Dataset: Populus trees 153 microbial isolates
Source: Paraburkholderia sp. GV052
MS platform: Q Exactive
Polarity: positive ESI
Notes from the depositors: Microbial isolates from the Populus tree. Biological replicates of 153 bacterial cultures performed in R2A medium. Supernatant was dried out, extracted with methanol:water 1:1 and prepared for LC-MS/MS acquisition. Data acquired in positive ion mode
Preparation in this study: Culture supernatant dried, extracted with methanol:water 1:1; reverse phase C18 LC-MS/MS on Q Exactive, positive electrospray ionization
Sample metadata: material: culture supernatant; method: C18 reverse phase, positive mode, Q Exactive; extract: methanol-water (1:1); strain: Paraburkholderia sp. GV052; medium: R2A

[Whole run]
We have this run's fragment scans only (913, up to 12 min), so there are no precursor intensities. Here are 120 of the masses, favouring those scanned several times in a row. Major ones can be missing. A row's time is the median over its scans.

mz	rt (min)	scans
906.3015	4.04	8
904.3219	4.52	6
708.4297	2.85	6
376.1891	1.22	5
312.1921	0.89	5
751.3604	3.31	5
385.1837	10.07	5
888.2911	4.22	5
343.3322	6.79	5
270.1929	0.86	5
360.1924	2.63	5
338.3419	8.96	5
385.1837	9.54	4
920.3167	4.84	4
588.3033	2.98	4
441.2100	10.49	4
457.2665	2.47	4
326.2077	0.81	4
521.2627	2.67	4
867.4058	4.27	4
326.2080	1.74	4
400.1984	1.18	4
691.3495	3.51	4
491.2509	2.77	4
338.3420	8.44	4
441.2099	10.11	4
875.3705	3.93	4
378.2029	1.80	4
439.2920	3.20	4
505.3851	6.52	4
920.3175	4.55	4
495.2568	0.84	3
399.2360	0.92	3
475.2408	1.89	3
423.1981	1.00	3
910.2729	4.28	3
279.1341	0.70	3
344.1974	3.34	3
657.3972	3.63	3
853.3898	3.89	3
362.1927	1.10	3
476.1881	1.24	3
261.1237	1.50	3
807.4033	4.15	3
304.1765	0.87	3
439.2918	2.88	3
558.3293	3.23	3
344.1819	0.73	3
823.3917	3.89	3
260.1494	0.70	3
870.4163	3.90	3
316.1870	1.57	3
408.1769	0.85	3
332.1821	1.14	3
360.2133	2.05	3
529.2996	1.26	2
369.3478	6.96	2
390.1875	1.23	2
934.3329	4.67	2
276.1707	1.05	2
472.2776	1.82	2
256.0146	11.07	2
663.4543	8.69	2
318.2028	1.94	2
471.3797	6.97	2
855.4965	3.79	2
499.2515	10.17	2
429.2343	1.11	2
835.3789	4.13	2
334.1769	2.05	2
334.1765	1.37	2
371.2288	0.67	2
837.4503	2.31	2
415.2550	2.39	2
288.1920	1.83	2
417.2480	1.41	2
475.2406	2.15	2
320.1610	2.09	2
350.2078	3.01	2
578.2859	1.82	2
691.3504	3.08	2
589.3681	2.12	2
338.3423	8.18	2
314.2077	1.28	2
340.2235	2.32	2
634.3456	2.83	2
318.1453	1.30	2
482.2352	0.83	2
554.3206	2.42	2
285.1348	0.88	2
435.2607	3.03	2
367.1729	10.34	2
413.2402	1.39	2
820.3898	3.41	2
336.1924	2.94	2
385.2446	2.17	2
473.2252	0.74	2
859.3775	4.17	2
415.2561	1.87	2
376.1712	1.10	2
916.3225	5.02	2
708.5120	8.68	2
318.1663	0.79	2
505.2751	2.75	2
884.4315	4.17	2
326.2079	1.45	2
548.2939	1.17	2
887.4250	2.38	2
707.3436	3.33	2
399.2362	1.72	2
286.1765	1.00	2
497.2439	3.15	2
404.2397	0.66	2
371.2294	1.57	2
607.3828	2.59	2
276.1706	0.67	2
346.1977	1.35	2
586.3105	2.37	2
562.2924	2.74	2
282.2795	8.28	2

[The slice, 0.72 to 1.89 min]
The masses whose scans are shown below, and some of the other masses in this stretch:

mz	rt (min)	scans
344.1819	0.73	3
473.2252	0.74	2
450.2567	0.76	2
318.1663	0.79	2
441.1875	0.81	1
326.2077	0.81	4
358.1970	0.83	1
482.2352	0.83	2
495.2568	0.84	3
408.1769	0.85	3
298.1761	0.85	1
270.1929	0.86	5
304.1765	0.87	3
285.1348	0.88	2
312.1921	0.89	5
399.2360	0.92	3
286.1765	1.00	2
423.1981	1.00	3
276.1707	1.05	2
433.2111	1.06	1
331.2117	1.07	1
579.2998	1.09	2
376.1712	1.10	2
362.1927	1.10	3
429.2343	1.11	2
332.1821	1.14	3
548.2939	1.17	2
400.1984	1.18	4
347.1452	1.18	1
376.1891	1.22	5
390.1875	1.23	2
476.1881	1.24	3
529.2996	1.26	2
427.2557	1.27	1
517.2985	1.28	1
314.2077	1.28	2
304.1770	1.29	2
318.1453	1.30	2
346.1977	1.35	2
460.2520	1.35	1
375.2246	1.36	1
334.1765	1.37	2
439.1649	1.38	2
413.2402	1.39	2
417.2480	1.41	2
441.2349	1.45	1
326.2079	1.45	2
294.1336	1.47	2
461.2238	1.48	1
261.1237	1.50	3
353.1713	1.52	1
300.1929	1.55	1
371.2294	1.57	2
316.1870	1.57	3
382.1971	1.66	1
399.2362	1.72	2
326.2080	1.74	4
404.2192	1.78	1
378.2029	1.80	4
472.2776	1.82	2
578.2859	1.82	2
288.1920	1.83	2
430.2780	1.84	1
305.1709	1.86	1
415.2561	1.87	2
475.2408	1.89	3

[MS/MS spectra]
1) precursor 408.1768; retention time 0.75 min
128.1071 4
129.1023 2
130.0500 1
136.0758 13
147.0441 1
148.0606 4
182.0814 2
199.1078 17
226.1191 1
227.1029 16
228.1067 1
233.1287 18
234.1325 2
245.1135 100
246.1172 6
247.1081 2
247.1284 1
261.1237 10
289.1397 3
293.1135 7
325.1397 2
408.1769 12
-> [M+H]+ of C19H25N3O7; a weak lead is Pro-Glu-Tyr, O=C(O)CCC(NC(=O)C1CCCN1)C(=O)NC(Cc1ccc(O)cc1)C(=O)O or something close to it.
Assigned peaks: m/z 136.0758 C8H10NO+; m/z 148.0606 C5H10NO4+; m/z 199.1078 C9H15N2O3+; m/z 227.1029 C10H15N2O4+; m/z 233.1287 C13H17N2O2+; m/z 245.1135 C10H17N2O5+; m/z 261.1237 C14H17N2O3+; m/z 293.1135 C14H17N2O5+; m/z 408.1769 C19H26N3O7+ precursor
Possible structures for C19H25N3O7 [M+H]+ (probability): Pro-Glu-Tyr, O=C(O)CCC(NC(=O)C1CCCN1)C(=O)NC(Cc1ccc(O)cc1)C(=O)O (0.30); none of these (0.70)

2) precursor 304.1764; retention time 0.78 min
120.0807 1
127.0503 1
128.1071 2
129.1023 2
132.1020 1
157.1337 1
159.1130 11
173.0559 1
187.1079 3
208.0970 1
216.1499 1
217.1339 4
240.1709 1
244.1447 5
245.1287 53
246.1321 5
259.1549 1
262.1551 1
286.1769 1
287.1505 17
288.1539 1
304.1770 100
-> [M+H]+ of C15H21N5O2; a weak lead is N=C(N)NCCCC1NC(=O)C(Cc2ccccc2)NC1=O or something close to it. Class: Carboxylic acids and derivatives.
Assigned peaks: m/z 159.1130 C7H15N2O2+; m/z 217.1339 C13H17N2O+ loss of C2H5N3O; m/z 244.1447 C14H18N3O+ loss of CH4N2O; m/z 245.1287 C14H17N2O2+ loss of CH5N3; m/z 287.1505 C15H19N4O2+ loss of NH3; m/z 304.1770 C15H22N5O2+ precursor

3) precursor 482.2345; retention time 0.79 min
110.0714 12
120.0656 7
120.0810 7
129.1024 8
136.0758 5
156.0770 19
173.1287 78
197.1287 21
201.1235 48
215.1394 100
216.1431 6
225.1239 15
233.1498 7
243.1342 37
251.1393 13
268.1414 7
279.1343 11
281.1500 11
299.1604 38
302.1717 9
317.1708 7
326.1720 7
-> Best ion formula, uncertain: C19H36N3O11+.
Assigned peaks: m/z 110.0714 C5H8N3+; m/z 136.0758 C8H10NO+; m/z 156.0770 C6H10N3O2+; m/z 173.1287 C8H17N2O2+; m/z 197.1287 C10H17N2O2+; m/z 201.1235 C9H17N2O3+; m/z 215.1394 C10H19N2O3+; m/z 225.1239 C11H17N2O3+; m/z 233.1498 C10H21N2O4+; m/z 243.1342 C11H19N2O4+; m/z 251.1393 C13H19N2O3+; m/z 299.1604 C14H23N2O5+; m/z 302.1717 C13H24N3O5+; m/z 317.1708 C14H25N2O6+

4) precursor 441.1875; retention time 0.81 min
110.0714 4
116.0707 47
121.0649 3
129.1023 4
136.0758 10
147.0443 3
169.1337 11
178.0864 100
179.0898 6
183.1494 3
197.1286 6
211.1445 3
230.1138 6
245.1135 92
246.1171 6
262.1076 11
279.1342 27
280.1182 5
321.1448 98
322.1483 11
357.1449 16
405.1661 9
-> C20H29N2O9+; most likely C20H28N2O9 as [M+H]+. No structure assigned. This scan alone may not settle the call.
Assigned peaks: m/z 116.0707 C5H10NO2+; m/z 136.0758 C8H10NO+; m/z 169.1337 C9H17N2O+; m/z 178.0864 C10H12NO2+; m/z 197.1286 C10H17N2O2+; m/z 245.1135 C10H17N2O5+; m/z 262.1076 C14H16NO4+; m/z 279.1342 C14H19N2O4+; m/z 280.1182 C14H18NO5+; m/z 321.1448 C16H21N2O5+; m/z 357.1449 C19H21N2O5+; m/z 405.1661 C20H25N2O7+ loss of 2 H2O

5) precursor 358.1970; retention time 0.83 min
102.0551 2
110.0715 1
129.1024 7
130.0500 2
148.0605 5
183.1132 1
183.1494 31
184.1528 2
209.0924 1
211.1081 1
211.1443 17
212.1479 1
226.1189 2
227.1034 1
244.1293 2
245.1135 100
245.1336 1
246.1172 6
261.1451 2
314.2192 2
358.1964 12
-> [M+H]+ of C16H27N3O6; a weak lead is Ile-Pro-Glu, CCC(C)C(N)C(=O)N1CCCC1C(=O)NC(CCC(=O)O)C(=O)O or something close to it.
Assigned peaks: m/z 148.0605 C5H10NO4+; m/z 183.1494 C10H19N2O+; m/z 211.1443 C11H19N2O2+; m/z 245.1135 C10H17N2O5+; m/z 358.1964 C16H28N3O6+ precursor
Possible structures for C16H27N3O6 [M+H]+ (probability): Ile-Pro-Glu, CCC(C)C(N)C(=O)N1CCCC1C(=O)NC(CCC(=O)O)C(=O)O (0.16); Leu-Pro-Glu, CC(C)CC(N)C(=O)N1CCCC1C(=O)NC(CCC(=O)O)C(=O)O (0.10); none of these (0.74)

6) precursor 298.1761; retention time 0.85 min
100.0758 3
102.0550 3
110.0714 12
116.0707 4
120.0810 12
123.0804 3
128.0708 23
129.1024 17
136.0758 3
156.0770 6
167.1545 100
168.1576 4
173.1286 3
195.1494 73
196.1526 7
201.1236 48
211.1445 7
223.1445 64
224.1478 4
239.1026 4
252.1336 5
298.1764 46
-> Best ion formula, uncertain: C14H24N3O4+.
Assigned peaks: m/z 110.0714 C5H8N3+; m/z 116.0707 C5H10NO2+; m/z 128.0708 C6H10NO2+; m/z 156.0770 C6H10N3O2+; m/z 167.1545 C10H19N2+; m/z 195.1494 C11H19N2O+; m/z 201.1236 C9H17N2O3+ loss of C5H7NO; m/z 211.1445 C11H19N2O2+ loss of C3H5NO2; m/z 223.1445 C12H19N2O2+ loss of C2H5NO2; m/z 239.1026 C11H15N2O4+ loss of C3H9N; m/z 252.1336 C12H18N3O3+ loss of C2H6O; m/z 298.1764 C14H24N3O4+ precursor

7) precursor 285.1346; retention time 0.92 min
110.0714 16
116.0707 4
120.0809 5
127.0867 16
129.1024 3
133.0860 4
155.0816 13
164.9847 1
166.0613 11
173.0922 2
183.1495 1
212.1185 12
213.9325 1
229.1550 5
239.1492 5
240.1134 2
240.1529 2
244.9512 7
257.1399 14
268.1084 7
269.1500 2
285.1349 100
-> C15H17N4O2+; most likely C15H16N4O2 as [M+H]+. No structure assigned.
Assigned peaks: m/z 110.0714 C5H8N3+; m/z 116.0707 C5H10NO2+; m/z 127.0867 C6H11N2O+; m/z 155.0816 C7H11N2O2+; m/z 166.0613 C7H8N3O2+; m/z 212.1185 C13H14N3+ loss of C2H3NO2; m/z 240.1134 C14H14N3O+ loss of CH3NO; m/z 257.1399 C14H17N4O+ loss of CO; m/z 268.1084 C15H14N3O2+ loss of NH3; m/z 285.1349 C15H17N4O2+ precursor
Possible structures (probability): CYCLO(-HIS-PHE), O=C1NC(Cc2cnc[nH]2)C(=O)NC1Cc1ccccc1 as [M+H]+ (0.15); Phe-his, NC(Cc1ccccc1)C(=O)NC(Cc1cnc[nH]1)C(=O)O as [M+H-H2O]+ (0.11); none of these (0.74)

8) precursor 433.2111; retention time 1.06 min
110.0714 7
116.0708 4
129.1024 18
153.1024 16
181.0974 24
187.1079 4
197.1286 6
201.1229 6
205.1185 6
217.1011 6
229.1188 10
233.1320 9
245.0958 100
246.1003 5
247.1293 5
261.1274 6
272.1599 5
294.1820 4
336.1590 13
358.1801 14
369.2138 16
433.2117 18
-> C18H33N4O6S+; most likely C18H32N4O6S as [M+H]+. No structure assigned. Class: Polypeptides.
Assigned peaks: m/z 110.0714 C5H8N3+; m/z 116.0708 C5H10NO2+; m/z 153.1024 C8H13N2O+; m/z 181.0974 C9H13N2O2+; m/z 187.1079 C8H15N2O3+; m/z 197.1286 C10H17N2O2+; m/z 201.1229 C9H17N2O3+; m/z 205.1185 C8H17N2O4+; m/z 229.1188 C10H17N2O4+; m/z 245.0958 C10H17N2O3S+; m/z 247.1293 C10H19N2O5+; m/z 261.1274 C11H21N2O3S+; m/z 272.1599 C12H22N3O4+; m/z 336.1590 C13H26N3O5S+ loss of C5H7NO; m/z 358.1801 C16H28N3O4S+ loss of C2H5NO2; m/z 369.2138 C17H29N4O5+ loss of CH4OS; m/z 433.2117 C18H33N4O6S+ precursor

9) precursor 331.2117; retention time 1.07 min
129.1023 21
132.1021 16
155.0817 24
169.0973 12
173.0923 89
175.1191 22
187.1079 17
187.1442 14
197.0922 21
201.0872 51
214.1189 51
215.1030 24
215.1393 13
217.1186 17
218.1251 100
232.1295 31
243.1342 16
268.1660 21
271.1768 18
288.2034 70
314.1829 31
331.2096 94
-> Fragments with one fitting formula: 169.0973 C8H13N2O2+, 155.0817 C7H11N2O2+, 132.1021 C6H14NO2+. Formula: undetermined. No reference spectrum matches.

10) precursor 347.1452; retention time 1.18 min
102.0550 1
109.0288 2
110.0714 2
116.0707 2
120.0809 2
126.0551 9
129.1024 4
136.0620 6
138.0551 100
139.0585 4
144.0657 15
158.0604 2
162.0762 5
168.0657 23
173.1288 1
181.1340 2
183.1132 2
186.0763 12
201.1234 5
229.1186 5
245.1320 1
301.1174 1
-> [M+H-H2O]+ of C14H24N2O9; probably (NAM)-A, CC(=O)NC1C(O)OC(CO)C(O)C1OC(C)C(=O)NC(C)C(=O)O or a near isomer. Class: Organooxygen compounds.
Assigned peaks: m/z 126.0551 C6H8NO2+; m/z 138.0551 C7H8NO2+; m/z 144.0657 C6H10NO3+; m/z 162.0762 C6H12NO4+; m/z 168.0657 C8H10NO3+; m/z 186.0763 C8H12NO4+; m/z 201.1234 C9H17N2O3+; m/z 229.1186 C10H17N2O4+
Possible structures for C14H24N2O9 [M+H-H2O]+ (probability): (NAM)-A, CC(=O)NC1C(O)OC(CO)C(O)C1OC(C)C(=O)NC(C)C(=O)O (0.49); none of these (0.51)

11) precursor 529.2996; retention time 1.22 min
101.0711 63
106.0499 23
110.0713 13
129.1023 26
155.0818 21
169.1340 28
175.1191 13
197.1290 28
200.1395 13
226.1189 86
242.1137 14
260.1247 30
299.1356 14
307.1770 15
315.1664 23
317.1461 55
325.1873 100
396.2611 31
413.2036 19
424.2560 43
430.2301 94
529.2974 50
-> C23H41N6O8+; most likely C23H40N6O8 as [M+H]+. No structure assigned.
Assigned peaks: m/z 101.0711 C4H9N2O+; m/z 106.0499 C3H8NO3+; m/z 110.0713 C5H8N3+; m/z 155.0818 C7H11N2O2+; m/z 169.1340 C9H17N2O+; m/z 175.1191 C6H15N4O2+; m/z 197.1290 C10H17N2O2+; m/z 200.1395 C9H18N3O2+; m/z 226.1189 C10H16N3O3+; m/z 242.1137 C10H16N3O4+; m/z 260.1247 C10H18N3O5+; m/z 299.1356 C12H19N4O5+; m/z 307.1770 C15H23N4O3+; m/z 315.1664 C13H23N4O5+; m/z 317.1461 C12H21N4O6+; m/z 413.2036 C18H29N4O7+; m/z 424.2560 C20H34N5O5+; m/z 430.2301 C18H32N5O7+ loss of C5H9NO; m/z 529.2974 C23H41N6O8+ precursor

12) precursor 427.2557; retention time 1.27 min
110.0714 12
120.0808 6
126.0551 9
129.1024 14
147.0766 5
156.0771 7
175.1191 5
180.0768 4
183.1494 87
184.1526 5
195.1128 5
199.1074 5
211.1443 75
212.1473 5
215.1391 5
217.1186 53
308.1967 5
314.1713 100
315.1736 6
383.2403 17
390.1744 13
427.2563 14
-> C20H35N4O6+; most likely C20H34N4O6 as [M+H]+. No structure assigned. Class: Polypeptides.
Assigned peaks: m/z 110.0714 C5H8N3+; m/z 126.0551 C6H8NO2+; m/z 147.0766 C5H11N2O3+; m/z 156.0771 C6H10N3O2+; m/z 175.1191 C6H15N4O2+; m/z 180.0768 C8H10N3O2+; m/z 183.1494 C10H19N2O+; m/z 195.1128 C10H15N2O2+; m/z 199.1074 C9H15N2O3+; m/z 211.1443 C11H19N2O2+; m/z 215.1391 C10H19N2O3+; m/z 217.1186 C9H17N2O4+; m/z 308.1967 C16H26N3O3+; m/z 314.1713 C14H24N3O5+; m/z 427.2563 C20H35N4O6+ precursor

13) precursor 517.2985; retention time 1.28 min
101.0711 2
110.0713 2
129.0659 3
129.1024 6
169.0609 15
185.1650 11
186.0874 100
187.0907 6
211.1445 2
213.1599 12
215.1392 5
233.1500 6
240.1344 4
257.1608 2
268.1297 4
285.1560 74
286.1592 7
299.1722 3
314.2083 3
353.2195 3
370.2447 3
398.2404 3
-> C22H41N6O8+; most likely C22H40N6O8 as [M+H]+. No structure assigned. Class: Carboxylic acids and derivatives.
Assigned peaks: m/z 169.0609 C7H9N2O3+; m/z 185.1650 C10H21N2O+; m/z 186.0874 C7H12N3O3+; m/z 213.1599 C11H21N2O2+; m/z 215.1392 C10H19N2O3+; m/z 233.1500 C10H21N2O4+; m/z 240.1344 C11H18N3O3+; m/z 285.1560 C12H21N4O4+

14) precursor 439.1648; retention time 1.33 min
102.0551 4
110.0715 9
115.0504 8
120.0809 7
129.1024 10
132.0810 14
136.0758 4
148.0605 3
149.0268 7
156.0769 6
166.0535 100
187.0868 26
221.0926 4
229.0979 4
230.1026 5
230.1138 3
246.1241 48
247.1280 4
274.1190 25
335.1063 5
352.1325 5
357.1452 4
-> C19H27N4O6S+; most likely C19H26N4O6S as [M+H]+. No structure assigned.
Assigned peaks: m/z 110.0715 C5H8N3+; m/z 115.0504 C4H7N2O2+; m/z 132.0810 C9H10N+; m/z 149.0268 C5H9O3S+; m/z 156.0769 C6H10N3O2+; m/z 166.0535 C5H12NO3S+; m/z 187.0868 C11H11N2O+; m/z 221.0926 C11H13N2O3+; m/z 229.0979 C13H13N2O2+; m/z 230.1026 C10H16NO5+; m/z 246.1241 C13H16N3O2+; m/z 274.1190 C14H16N3O3+; m/z 335.1063 C16H19N2O4S+; m/z 352.1325 C16H22N3O4S+ loss of C3H5NO2
Possible structures for C19H26N4O6S [M+H]+ (probability): CS(=O)CCC(NC(=O)C(Cc1c[nH]c2ccccc12)NC(=O)C(N)CO)C(=O)O (in silico) (0.17); none of these (0.83)

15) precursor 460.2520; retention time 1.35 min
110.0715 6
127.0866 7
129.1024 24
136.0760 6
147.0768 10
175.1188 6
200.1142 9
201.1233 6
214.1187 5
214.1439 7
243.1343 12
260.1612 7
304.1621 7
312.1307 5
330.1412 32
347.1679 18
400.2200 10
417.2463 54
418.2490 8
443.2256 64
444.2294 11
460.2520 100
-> Precursor loses NH3 to 443.2256, HNCO to 417.2463. Fragments with one fitting formula: 147.0768 C5H11N2O3+, 136.0760 C8H10NO+, 127.0866 C6H11N2O+, 110.0715 C5H8N3+. Candidate ion formulas, none certain: C18H34N7O7+ 0.46. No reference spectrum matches.

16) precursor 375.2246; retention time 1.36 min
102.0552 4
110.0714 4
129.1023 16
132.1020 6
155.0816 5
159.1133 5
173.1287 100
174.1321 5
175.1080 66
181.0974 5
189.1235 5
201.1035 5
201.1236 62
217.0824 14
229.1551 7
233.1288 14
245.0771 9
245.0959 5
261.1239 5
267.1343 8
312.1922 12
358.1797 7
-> C16H31N4O6+; most likely C16H30N4O6 as [M+H]+. No structure assigned.
Assigned peaks: m/z 132.1020 C6H14NO2+; m/z 155.0816 C7H11N2O2+; m/z 159.1133 C7H15N2O2+; m/z 173.1287 C8H17N2O2+; m/z 175.1080 C7H15N2O3+; m/z 181.0974 C9H13N2O2+; m/z 189.1235 C8H17N2O3+; m/z 201.1035 C12H13N2O+; m/z 201.1236 C9H17N2O3+; m/z 217.0824 C8H13N2O5+; m/z 229.1551 C11H21N2O3+; m/z 233.1288 C13H17N2O2+; m/z 245.0771 C9H13N2O6+; m/z 261.1239 C14H17N2O3+; m/z 267.1343 C13H19N2O4+; m/z 312.1922 C15H26N3O4+ loss of CH5NO2

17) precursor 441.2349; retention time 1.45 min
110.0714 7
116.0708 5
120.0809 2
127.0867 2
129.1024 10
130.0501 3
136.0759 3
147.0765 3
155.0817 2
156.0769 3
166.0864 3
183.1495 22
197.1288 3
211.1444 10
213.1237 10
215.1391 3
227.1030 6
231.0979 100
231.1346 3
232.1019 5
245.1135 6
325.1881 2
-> Best ion formula, uncertain: C20H33N4O7+. The call may need more than this one scan.
Assigned peaks: m/z 110.0714 C5H8N3+; m/z 116.0708 C5H10NO2+; m/z 183.1495 C10H19N2O+; m/z 211.1444 C11H19N2O2+; m/z 213.1237 C10H17N2O3+; m/z 227.1030 C10H15N2O4+; m/z 231.0979 C9H15N2O5+; m/z 245.1135 C10H17N2O5+

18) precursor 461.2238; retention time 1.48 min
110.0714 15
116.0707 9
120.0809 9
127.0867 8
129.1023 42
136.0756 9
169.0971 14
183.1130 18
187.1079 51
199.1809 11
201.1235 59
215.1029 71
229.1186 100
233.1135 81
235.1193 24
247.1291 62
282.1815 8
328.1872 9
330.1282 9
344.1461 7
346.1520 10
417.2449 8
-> C19H33N4O9+; most likely C19H32N4O9 as [M+H]+. No structure assigned.
Assigned peaks: m/z 110.0714 C5H8N3+; m/z 116.0707 C5H10NO2+; m/z 127.0867 C6H11N2O+; m/z 136.0756 C8H10NO+; m/z 169.0971 C8H13N2O2+; m/z 183.1130 C9H15N2O2+; m/z 187.1079 C8H15N2O3+; m/z 199.1809 C11H23N2O+; m/z 201.1235 C9H17N2O3+; m/z 215.1029 C9H15N2O4+; m/z 229.1186 C10H17N2O4+; m/z 233.1135 C9H17N2O5+; m/z 247.1291 C10H19N2O5+; m/z 282.1815 C14H24N3O3+; m/z 328.1872 C15H26N3O5+; m/z 344.1461 C14H22N3O7+; m/z 346.1520 C18H22N2O5+•

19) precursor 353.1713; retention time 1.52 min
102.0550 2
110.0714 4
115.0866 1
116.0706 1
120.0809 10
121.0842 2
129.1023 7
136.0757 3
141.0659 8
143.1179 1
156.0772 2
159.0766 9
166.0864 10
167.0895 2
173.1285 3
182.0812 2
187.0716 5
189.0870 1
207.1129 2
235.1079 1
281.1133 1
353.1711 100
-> Precursor loses C6H10O4 to 207.1129. Fragments with one fitting formula: 173.1285 C8H17N2O2+, 159.0766 C6H11N2O3+, 156.0772 C6H10N3O2+, 143.1179 C7H15N2O+, 141.0659 C6H9N2O2+, 136.0757 C8H10NO+, 116.0706 C5H10NO2+, 115.0866 C5H11N2O+, 110.0714 C5H8N3+, 102.0550 C4H8NO2+. Often a marker: 136.0757 (tyrosine immonium), 110.0714 (histidine immonium); isomers are possible. Formula: undetermined. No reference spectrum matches.

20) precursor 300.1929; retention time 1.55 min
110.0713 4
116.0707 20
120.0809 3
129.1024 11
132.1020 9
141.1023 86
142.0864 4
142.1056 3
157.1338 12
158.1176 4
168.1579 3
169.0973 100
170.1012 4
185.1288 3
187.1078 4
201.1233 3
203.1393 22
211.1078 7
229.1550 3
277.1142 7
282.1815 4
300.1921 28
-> C14H26N3O4+; most likely C14H25N3O4 as [M+H]+. No structure assigned.
Assigned peaks: m/z 110.0713 C5H8N3+; m/z 116.0707 C5H10NO2+; m/z 132.1020 C6H14NO2+; m/z 141.1023 C7H13N2O+; m/z 157.1338 C8H17N2O+; m/z 169.0973 C8H13N2O2+; m/z 203.1393 C9H19N2O3+ loss of C5H7NO; m/z 211.1078 C10H15N2O3+ loss of C4H11NO; m/z 300.1921 C14H26N3O4+ precursor

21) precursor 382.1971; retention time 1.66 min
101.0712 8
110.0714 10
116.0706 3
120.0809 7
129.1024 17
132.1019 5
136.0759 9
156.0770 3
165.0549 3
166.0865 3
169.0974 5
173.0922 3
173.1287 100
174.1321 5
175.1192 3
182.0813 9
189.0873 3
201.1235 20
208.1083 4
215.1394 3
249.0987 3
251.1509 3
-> C18H28N3O6+; most likely C18H27N3O6 as [M+H]+. No structure assigned.
Assigned peaks: m/z 101.0712 C4H9N2O+; m/z 110.0714 C5H8N3+; m/z 132.1019 C6H14NO2+; m/z 136.0759 C8H10NO+; m/z 169.0974 C8H13N2O2+; m/z 173.1287 C8H17N2O2+; m/z 182.0813 C9H12NO3+; m/z 201.1235 C9H17N2O3+; m/z 208.1083 C10H14N3O2+
Possible structures for C18H27N3O6 [M+H]+ (probability): Thr-Val-Tyr, CC(C)C(NC(=O)C(N)C(C)O)C(=O)NC(Cc1ccc(O)cc1)C(=O)O (0.50); none of these (0.50)

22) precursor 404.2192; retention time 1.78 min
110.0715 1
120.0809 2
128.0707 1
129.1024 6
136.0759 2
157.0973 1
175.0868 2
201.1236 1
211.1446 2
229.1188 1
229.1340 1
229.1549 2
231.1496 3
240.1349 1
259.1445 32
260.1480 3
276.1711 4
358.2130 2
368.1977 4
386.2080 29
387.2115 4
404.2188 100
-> C21H30N3O5+; most likely C21H29N3O5 as [M+H]+. No structure assigned.
Assigned peaks: m/z 110.0715 C5H8N3+; m/z 136.0759 C8H10NO+; m/z 175.0868 C10H11N2O+; m/z 211.1446 C11H19N2O2+; m/z 229.1188 C10H17N2O4+; m/z 229.1549 C11H21N2O3+; m/z 231.1496 C14H19N2O+; m/z 240.1349 C11H18N3O3+; m/z 259.1445 C15H19N2O2+; m/z 276.1711 C15H22N3O2+; m/z 358.2130 C20H28N3O3+ loss of CH2O2; m/z 368.1977 C21H26N3O3+ loss of 2 H2O; m/z 386.2080 C21H28N3O4+ loss of H2O; m/z 404.2188 C21H30N3O5+ precursor

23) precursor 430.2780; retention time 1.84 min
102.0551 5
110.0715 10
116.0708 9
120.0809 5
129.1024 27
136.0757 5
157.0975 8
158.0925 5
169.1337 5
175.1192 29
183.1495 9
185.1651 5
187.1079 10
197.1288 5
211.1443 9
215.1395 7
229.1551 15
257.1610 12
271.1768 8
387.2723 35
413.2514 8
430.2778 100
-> Precursor loses NH3 to 413.2514, HNCO to 387.2723. Fragments with one fitting formula: 169.1337 C9H17N2O+, 158.0925 C6H12N3O2+, 157.0975 C7H13N2O2+, 136.0757 C8H10NO+, 116.0708 C5H10NO2+, 110.0715 C5H8N3+, 102.0551 C4H8NO2+. Often a marker: 110.0715 (histidine immonium); isomers are possible. Formula: undetermined. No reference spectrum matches.

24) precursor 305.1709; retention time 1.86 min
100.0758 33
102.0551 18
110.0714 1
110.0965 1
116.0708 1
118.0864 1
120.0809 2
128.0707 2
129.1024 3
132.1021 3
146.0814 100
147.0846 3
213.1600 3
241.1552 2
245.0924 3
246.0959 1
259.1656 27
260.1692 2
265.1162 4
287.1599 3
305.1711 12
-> C13H25N2O6+; most likely C13H24N2O6 as [M+H]+. No structure assigned. Class: Carboxylic acids and derivatives.
Assigned peaks: m/z 100.0758 C5H10NO+; m/z 102.0551 C4H8NO2+; m/z 146.0814 C6H12NO3+; m/z 259.1656 C12H23N2O4+ loss of CH2O2; m/z 305.1711 C13H25N2O6+ precursor

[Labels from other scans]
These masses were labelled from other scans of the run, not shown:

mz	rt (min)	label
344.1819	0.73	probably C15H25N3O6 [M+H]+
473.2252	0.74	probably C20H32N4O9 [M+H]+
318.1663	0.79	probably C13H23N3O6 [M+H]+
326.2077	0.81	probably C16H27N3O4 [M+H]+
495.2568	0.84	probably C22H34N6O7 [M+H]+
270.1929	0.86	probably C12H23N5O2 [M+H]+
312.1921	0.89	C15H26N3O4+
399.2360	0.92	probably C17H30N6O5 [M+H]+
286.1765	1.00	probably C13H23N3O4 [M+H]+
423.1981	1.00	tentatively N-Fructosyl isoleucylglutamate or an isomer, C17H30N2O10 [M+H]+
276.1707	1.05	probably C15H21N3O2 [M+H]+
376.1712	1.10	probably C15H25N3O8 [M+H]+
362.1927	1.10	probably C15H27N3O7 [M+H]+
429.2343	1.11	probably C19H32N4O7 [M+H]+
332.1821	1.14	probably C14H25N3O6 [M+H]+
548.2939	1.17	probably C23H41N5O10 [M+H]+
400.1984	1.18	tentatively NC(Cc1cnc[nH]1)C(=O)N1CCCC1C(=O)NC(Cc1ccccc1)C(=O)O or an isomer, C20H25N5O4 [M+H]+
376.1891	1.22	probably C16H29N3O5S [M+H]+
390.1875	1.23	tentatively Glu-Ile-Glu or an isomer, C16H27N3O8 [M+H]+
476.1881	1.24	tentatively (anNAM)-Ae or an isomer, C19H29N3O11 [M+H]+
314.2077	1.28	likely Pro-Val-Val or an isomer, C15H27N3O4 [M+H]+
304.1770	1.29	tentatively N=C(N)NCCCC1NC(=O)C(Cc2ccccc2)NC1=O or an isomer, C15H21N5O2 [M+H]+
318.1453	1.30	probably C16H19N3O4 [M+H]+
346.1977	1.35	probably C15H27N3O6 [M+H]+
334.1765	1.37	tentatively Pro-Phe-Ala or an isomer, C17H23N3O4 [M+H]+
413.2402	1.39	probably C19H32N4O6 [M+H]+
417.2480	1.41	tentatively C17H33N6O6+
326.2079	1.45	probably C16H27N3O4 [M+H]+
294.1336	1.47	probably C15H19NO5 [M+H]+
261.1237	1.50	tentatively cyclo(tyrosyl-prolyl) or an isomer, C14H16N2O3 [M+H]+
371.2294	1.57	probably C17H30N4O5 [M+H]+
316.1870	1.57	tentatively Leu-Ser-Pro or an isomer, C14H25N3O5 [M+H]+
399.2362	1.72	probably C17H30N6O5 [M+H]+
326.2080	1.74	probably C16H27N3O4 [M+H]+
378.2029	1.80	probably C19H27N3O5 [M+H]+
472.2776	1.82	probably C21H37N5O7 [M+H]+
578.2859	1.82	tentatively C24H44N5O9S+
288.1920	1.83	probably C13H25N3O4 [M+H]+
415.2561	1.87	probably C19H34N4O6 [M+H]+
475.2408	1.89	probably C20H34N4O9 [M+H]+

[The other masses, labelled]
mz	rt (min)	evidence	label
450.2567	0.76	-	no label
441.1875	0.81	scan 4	probably C20H28N2O9 [M+H]+
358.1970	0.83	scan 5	tentatively Ile-Pro-Glu or an isomer, C16H27N3O6 [M+H]+
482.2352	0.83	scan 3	tentatively C19H36N3O11+
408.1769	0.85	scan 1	tentatively Pro-Glu-Tyr or an isomer, C19H25N3O7 [M+H]+
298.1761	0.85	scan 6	tentatively C14H24N3O4+
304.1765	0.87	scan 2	tentatively N=C(N)NCCCC1NC(=O)C(Cc2ccccc2)NC1=O or an isomer, C15H21N5O2 [M+H]+
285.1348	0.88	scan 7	probably C15H16N4O2 [M+H]+
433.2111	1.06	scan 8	probably C18H32N4O6S [M+H]+
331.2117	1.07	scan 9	no label
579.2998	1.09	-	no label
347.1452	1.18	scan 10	likely (NAM)-A or an isomer, C14H24N2O9 [M+H-H2O]+
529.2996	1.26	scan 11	probably C23H40N6O8 [M+H]+
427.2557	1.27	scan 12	probably C20H34N4O6 [M+H]+
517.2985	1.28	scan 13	probably C22H40N6O8 [M+H]+
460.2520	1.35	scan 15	no label
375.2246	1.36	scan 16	probably C16H30N4O6 [M+H]+
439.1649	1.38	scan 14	probably C19H26N4O6S [M+H]+
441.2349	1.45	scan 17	tentatively C20H33N4O7+
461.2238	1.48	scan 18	probably C19H32N4O9 [M+H]+
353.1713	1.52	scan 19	no label
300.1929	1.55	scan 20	probably C14H25N3O4 [M+H]+
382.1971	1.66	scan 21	probably C18H27N3O6 [M+H]+
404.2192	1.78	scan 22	probably C21H29N3O5 [M+H]+
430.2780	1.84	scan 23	no label
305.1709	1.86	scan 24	probably C13H24N2O6 [M+H]+